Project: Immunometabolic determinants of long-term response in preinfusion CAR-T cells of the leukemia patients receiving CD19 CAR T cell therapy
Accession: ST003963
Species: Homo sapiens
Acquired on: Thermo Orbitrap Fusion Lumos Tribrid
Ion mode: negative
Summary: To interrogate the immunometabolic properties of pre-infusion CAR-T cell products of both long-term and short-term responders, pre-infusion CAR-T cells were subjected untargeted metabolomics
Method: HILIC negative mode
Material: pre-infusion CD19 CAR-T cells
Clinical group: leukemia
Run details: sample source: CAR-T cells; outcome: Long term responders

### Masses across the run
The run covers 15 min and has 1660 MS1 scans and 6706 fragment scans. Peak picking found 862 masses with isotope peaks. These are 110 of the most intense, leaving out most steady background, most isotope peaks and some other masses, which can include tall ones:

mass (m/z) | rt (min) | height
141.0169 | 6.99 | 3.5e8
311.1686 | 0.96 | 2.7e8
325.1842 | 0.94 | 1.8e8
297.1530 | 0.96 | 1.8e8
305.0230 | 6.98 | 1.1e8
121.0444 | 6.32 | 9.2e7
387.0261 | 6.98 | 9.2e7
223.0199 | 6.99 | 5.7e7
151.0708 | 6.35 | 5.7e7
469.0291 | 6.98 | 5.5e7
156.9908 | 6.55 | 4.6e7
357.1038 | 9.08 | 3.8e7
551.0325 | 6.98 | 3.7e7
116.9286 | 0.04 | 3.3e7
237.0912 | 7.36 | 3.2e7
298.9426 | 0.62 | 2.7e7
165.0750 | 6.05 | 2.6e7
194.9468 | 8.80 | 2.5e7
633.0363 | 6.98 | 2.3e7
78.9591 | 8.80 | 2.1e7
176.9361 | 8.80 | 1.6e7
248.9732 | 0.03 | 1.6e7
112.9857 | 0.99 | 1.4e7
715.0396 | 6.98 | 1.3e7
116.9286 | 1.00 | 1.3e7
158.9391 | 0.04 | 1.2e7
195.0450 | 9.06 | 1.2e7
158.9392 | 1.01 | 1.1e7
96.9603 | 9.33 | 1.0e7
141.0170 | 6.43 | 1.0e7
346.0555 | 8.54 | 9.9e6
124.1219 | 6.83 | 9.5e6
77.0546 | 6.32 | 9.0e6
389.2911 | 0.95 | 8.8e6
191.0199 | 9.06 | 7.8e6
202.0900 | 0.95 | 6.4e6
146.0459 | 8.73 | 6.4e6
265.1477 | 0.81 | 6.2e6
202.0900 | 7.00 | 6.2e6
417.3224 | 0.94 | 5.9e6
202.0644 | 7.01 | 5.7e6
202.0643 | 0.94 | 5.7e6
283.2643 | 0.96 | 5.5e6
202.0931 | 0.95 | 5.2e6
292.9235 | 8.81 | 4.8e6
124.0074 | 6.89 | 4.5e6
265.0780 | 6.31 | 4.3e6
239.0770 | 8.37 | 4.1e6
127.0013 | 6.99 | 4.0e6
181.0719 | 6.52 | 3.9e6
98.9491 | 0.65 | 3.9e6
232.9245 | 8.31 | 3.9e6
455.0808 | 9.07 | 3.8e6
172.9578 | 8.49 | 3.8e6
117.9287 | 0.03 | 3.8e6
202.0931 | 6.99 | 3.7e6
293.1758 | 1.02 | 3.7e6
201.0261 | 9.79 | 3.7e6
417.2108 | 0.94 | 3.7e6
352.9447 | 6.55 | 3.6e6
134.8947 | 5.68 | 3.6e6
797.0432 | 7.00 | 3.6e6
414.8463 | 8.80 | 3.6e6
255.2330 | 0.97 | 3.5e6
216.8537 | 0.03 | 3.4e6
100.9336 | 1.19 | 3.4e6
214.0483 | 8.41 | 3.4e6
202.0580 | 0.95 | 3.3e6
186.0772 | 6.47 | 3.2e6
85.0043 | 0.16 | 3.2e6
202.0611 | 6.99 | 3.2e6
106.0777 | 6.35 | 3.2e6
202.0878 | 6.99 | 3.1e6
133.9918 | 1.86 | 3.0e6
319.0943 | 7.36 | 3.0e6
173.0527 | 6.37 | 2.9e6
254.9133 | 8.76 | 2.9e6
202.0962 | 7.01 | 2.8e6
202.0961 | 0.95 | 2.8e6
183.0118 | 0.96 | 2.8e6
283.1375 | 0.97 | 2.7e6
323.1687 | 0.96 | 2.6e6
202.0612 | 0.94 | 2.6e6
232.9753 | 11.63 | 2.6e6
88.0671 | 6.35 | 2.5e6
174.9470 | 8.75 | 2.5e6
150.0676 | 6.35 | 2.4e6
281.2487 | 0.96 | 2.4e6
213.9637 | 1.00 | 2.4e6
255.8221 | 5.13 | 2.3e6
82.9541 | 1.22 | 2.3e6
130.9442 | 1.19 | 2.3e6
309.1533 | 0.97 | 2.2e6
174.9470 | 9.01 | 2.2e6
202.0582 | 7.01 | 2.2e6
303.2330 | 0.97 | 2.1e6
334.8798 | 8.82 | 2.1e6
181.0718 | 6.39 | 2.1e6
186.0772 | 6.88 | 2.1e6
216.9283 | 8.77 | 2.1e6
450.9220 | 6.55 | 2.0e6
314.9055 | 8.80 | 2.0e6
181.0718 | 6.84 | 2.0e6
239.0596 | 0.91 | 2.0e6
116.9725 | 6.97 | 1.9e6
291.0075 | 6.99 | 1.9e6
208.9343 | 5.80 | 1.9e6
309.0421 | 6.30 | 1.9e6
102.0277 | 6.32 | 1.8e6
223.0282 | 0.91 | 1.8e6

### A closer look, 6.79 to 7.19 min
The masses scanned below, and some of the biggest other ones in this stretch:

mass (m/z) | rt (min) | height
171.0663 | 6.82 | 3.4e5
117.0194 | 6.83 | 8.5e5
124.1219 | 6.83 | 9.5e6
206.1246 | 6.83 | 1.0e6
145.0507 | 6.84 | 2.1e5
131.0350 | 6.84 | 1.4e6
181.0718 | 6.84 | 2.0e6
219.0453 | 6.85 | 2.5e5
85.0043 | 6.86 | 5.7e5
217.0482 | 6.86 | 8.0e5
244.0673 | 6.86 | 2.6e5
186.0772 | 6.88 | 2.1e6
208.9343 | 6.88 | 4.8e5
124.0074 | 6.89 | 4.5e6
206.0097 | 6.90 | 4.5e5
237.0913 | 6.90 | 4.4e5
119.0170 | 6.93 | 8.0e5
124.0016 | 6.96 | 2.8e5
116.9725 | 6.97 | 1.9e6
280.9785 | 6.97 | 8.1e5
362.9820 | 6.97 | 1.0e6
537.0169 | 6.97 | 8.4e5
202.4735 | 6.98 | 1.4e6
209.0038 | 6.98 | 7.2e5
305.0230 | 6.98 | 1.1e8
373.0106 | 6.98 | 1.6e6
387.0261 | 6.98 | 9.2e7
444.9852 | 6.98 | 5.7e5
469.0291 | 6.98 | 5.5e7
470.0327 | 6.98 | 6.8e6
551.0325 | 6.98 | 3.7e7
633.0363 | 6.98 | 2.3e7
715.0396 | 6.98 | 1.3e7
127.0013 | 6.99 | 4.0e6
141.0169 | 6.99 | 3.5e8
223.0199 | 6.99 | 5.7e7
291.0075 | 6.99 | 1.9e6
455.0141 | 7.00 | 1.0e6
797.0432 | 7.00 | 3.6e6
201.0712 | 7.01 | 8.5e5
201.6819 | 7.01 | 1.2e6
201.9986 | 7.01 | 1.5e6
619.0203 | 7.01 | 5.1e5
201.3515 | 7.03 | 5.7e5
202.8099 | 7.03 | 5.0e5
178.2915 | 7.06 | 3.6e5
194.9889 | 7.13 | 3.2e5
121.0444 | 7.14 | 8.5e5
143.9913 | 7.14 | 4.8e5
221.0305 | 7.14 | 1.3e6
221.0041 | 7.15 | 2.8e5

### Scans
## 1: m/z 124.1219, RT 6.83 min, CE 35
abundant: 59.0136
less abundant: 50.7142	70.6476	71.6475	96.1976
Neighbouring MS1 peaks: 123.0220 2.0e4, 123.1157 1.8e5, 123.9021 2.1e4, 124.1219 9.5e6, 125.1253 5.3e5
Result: Reads as inorganic or metal-containing ion. A better scan would help confirm this. Confidence 0.78.

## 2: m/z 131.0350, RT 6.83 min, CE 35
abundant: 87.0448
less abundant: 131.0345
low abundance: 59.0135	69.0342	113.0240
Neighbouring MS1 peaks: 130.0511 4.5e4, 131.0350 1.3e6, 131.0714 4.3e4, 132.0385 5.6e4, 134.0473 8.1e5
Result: Tentatively Glutaric acid, O=C(O)CCCC(=O)O (C5H8O4, [M-H]-). Confidence 0.65.
Candidates for C5H8O4 [M-H]-, with the chance of each: Glutaric acid, O=C(O)CCCC(=O)O 0.65 | Methylsuccinic acid, CC(CC(=O)O)C(=O)O 0.04 | 2-hydroxy-2-methyl-3-oxobutanoic acid, CC(=O)C(C)(O)C(=O)O 0.03 | other 0.28
Annotated peaks: 131.0345 C5H7O4- precursor | 113.0240 C5H5O3- loss of H2O | 87.0448 C4H7O2- loss of CO2

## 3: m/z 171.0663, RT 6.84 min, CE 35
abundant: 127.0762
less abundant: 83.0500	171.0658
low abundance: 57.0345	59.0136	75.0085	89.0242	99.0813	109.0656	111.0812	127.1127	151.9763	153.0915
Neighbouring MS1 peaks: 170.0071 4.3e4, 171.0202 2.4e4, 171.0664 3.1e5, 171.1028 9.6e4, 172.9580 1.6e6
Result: Ion C8H11O4-, likely [M-H]- of C8H12O4; structure open. A better scan would help confirm this. Confidence 0.72.
Annotated peaks: 171.0658 C8H11O4- precursor | 127.0762 C7H11O2- loss of CO2 | 109.0656 C7H9O- loss of CH2O3 | 89.0242 C3H5O3- loss of C5H6O | 83.0500 C5H7O- loss of C3H4O3 | 59.0136 C2H3O2- loss of C6H8O2

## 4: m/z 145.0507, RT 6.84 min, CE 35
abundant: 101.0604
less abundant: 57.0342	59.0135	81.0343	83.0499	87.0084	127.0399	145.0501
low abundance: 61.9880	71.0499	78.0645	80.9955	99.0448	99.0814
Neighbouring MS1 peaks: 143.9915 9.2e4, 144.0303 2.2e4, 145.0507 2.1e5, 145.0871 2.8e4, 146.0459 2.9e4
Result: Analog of 3-Hydroxyglutaric acid (O=C(O)CC(O)CC(=O)O); mass difference -1.9793, +CH2 -O. 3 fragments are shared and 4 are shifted. Ion C6H9O4-, neutral C6H10O4. The scaffold is a hypothesis.
Annotated peaks: 145.0501 C6H9O4- precursor | 127.0399 C6H7O3- loss of H2O | 101.0604 C5H9O2- loss of CO2 | 99.0448 C5H7O2- loss of CH2O2 | 87.0084 C3H3O3- loss of C3H6O | 83.0499 C5H7O- loss of CH2O3 | 59.0135 C2H3O2- loss of C4H6O2 | 57.0342 C3H5O- loss of C3H4O3

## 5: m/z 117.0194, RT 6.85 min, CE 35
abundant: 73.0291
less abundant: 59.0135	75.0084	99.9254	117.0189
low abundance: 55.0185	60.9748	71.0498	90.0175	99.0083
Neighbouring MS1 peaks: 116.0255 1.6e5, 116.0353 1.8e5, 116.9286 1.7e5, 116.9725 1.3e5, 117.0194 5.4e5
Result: Tentatively Succinic acid, O=C(O)CCC(=O)O (C4H6O4, [M-H]-). Confidence 0.63.
Candidates for C4H6O4 [M-H]-, with the chance of each: Succinic acid, O=C(O)CCC(=O)O 0.63 | other 0.37
Annotated peaks: 117.0189 C4H5O4- precursor | 99.0083 C4H3O3- loss of H2O | 75.0084 C2H3O3- loss of C2H2O | 73.0291 C3H5O2- loss of CO2 | 59.0135 C2H3O2- loss of C2H2O2

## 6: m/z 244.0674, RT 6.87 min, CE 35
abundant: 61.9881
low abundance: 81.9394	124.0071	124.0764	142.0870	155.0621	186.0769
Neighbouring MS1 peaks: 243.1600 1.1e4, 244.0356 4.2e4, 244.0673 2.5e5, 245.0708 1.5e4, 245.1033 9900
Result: Tentative formulas, best first: C6H14NO9- 0.83.

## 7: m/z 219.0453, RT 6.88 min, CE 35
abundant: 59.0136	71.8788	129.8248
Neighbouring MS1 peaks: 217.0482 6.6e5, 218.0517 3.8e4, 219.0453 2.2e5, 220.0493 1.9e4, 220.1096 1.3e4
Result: The ion is C6H14ClO6-. What was isolated is the M+2 isotope of that ion.

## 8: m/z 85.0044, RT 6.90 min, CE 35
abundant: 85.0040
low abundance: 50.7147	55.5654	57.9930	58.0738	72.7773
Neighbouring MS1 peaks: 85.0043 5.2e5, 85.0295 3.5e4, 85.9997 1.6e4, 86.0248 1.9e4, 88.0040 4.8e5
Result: The ion is C2HN2O2-. A better scan would help confirm this.

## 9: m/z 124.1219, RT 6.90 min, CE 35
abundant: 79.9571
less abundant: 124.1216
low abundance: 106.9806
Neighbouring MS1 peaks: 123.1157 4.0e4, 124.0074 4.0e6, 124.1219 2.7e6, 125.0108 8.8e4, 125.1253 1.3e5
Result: Reads as inorganic or metal-containing ion. Confidence 0.80. The spectrum may be mixed.

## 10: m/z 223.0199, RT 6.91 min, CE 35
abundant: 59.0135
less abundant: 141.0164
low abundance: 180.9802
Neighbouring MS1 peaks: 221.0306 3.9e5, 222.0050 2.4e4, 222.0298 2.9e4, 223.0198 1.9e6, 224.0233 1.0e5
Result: Probably not a sample metabolite as such: salt cluster ion, C6H9O6Na2-. Confidence 0.97.

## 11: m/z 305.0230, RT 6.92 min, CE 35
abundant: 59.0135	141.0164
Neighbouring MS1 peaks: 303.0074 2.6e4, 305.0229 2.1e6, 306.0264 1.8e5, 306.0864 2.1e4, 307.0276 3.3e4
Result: Probably not a sample metabolite as such: salt cluster ion, C8H12O8Na3-. Confidence 0.97.

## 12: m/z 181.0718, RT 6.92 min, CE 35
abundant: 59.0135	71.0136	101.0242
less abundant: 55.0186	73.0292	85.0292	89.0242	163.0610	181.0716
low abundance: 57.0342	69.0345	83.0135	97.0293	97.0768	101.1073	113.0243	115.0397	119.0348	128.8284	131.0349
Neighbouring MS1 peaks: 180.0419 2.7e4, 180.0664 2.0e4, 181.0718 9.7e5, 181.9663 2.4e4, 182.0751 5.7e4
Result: Formula C6H14O6, ion [M-H]-. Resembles Mannitol (OCC(O)C(O)C(O)C(O)CO) but not peak for peak; possibly an isomer. Stereochemistry is not determined. Compound class: Organic oxygen compounds / Organooxygen compounds.
Annotated peaks: 181.0716 C6H13O6- precursor | 163.0610 C6H11O5- loss of H2O | 131.0349 C5H7O4- | 119.0348 C4H7O4- loss of C2H6O2 | 115.0397 C5H7O3- | 113.0243 C5H5O3- | 101.0242 C4H5O3- | 97.0293 C5H5O2- | 89.0242 C3H5O3- loss of C3H8O3 | 85.0292 C4H5O2- | 83.0135 C4H3O2- | 73.0292 C3H5O2- loss of C3H8O4 | 71.0136 C3H3O2- | 59.0135 C2H3O2- loss of C4H10O4 | 57.0342 C3H5O- loss of C3H8O5 | 55.0186 C3H3O-

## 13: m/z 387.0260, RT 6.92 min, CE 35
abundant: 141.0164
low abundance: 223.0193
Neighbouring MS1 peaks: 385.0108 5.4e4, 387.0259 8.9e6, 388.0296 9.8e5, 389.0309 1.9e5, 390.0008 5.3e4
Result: Probably not a sample metabolite as such: salt cluster ion, C10H15O10Na4-. Confidence 0.79.

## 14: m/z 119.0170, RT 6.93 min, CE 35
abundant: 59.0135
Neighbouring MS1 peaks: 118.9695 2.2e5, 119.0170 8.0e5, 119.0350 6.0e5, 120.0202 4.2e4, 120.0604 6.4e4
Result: Ion C4H7O2S-, likely [M-H]- of C4H8O2S; structure open. A better scan would help confirm this. Confidence 0.83. The spectrum may be mixed.
Candidates for C4H8O2S [M-H]-, with the chance of each: 3-(Methylthio)propionic acid, CSCCC(=O)O 0.25 | 2-sulfanylethyl acetate, CC(=O)OCCS 0.03 | other 0.72
Annotated peaks: 59.0135 C2H3O2- loss of C2H4S

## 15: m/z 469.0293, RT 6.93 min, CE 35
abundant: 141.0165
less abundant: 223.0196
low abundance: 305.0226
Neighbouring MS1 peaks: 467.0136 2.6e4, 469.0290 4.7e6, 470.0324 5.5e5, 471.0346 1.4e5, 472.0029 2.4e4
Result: Probably not a sample metabolite as such: salt cluster ion, C12H18O12Na5-. Confidence 0.52.

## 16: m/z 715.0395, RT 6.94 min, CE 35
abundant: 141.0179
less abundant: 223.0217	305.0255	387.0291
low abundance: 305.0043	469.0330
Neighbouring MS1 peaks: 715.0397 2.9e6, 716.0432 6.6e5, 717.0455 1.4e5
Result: Probably not a sample metabolite as such: salt cluster ion, C18H27O18Na8-. Confidence 0.56.

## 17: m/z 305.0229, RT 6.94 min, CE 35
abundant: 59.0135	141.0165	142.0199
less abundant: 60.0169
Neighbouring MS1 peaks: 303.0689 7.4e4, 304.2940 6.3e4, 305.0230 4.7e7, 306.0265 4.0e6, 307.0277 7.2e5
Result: Probably not a sample metabolite as such: salt cluster ion, C8H12O8Na3-. Confidence 0.96.

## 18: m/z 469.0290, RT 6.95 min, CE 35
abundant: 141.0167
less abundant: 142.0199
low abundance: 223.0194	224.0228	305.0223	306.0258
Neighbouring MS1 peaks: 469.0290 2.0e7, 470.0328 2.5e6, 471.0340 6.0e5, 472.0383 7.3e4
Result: Probably not a sample metabolite as such: salt cluster ion, C12H18O12Na5-. Confidence 0.65.

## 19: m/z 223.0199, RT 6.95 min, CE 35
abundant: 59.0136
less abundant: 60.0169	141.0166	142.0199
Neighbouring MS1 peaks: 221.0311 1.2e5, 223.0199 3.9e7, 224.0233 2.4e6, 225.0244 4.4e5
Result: Probably not a sample metabolite as such: salt cluster ion, C6H9O6Na2-. Confidence 0.97.

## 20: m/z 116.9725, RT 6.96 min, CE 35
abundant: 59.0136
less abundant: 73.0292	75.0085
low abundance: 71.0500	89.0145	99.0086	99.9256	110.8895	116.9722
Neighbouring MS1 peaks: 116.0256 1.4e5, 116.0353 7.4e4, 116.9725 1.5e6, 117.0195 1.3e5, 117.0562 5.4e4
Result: Unassigned.

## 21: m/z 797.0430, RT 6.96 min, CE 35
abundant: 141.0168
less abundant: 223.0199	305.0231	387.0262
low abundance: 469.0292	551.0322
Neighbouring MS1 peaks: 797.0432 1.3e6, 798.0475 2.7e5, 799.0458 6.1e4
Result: Probably not a sample metabolite as such: salt cluster ion, C20H30O20Na9-. Confidence 0.82.

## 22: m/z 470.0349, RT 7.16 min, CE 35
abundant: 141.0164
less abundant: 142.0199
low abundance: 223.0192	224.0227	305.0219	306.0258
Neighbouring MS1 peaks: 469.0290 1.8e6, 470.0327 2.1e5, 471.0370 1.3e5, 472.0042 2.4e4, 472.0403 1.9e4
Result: Probably not a sample metabolite as such: magnesium adduct ion, MgC18H15O12Na-. Confidence 0.59.

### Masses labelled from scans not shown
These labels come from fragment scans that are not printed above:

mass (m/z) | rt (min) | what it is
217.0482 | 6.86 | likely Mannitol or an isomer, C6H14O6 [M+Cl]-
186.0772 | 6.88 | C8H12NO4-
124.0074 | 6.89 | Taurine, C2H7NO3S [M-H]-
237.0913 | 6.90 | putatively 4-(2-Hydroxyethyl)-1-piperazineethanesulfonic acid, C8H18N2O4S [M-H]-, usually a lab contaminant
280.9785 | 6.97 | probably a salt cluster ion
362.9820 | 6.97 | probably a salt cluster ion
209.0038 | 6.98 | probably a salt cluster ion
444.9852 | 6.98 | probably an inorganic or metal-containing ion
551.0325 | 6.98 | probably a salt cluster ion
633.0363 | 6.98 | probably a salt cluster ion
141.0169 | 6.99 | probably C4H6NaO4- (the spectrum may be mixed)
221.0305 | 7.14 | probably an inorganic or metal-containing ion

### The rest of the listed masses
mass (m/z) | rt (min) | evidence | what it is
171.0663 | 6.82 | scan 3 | probably C8H12O4 [M-H]-
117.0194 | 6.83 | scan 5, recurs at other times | tentatively Succinic acid, C4H6O4 [M-H]- (perhaps background, or a peak's tail)
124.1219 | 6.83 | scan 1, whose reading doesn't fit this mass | no label
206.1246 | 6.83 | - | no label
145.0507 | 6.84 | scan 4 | C6H9O4-
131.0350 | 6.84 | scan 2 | tentatively Glutaric acid, C5H8O4 [M-H]-
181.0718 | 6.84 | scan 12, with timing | probably [M-H]- of the molecule that gives 217.0482 (likely Mannitol or an isomer)
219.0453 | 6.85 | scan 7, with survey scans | probably an isotope peak of 217.0482
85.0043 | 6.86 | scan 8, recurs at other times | probably C2HN2O2- (perhaps background, or a peak's tail)
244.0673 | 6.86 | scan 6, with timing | probably [M+NO3]- of the molecule that gives 217.0482 (likely Mannitol or an isomer)
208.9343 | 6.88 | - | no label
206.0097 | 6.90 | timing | probably [M-H+CH3COONa]- of the molecule that gives 124.0074 (Taurine)
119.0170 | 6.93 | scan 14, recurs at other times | probably C4H8O2S [M-H]- (the spectrum may be mixed) (perhaps background, or a peak's tail)
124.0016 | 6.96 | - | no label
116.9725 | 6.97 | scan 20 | no label
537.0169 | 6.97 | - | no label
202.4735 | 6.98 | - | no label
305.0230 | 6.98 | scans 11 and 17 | probably a salt cluster ion
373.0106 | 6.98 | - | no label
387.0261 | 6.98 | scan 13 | probably a salt cluster ion
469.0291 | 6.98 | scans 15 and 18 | probably a salt cluster ion
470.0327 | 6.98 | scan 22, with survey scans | probably an isotope peak of 469.0291
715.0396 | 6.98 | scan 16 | probably a salt cluster ion
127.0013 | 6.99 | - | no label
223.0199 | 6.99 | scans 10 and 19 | probably a salt cluster ion
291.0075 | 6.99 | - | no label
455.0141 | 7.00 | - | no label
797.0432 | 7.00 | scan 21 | probably a salt cluster ion
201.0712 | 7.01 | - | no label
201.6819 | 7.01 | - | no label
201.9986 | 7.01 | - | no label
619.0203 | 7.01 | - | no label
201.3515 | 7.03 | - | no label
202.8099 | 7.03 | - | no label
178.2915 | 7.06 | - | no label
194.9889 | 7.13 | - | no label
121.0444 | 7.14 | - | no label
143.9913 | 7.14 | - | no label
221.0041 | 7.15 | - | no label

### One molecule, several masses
- At 6.86 min, 3 masses probably come from one molecule, likely Mannitol or an isomer (C6H14O6): 217.0482 [M+Cl]-, 181.0718 [M-H]- and 244.0673 [M+NO3]-.
- At 6.89 min, 2 masses probably come from one molecule, Taurine (C2H7NO3S): 124.0074 [M-H]- and 206.0097 [M-H+CH3COONa]-.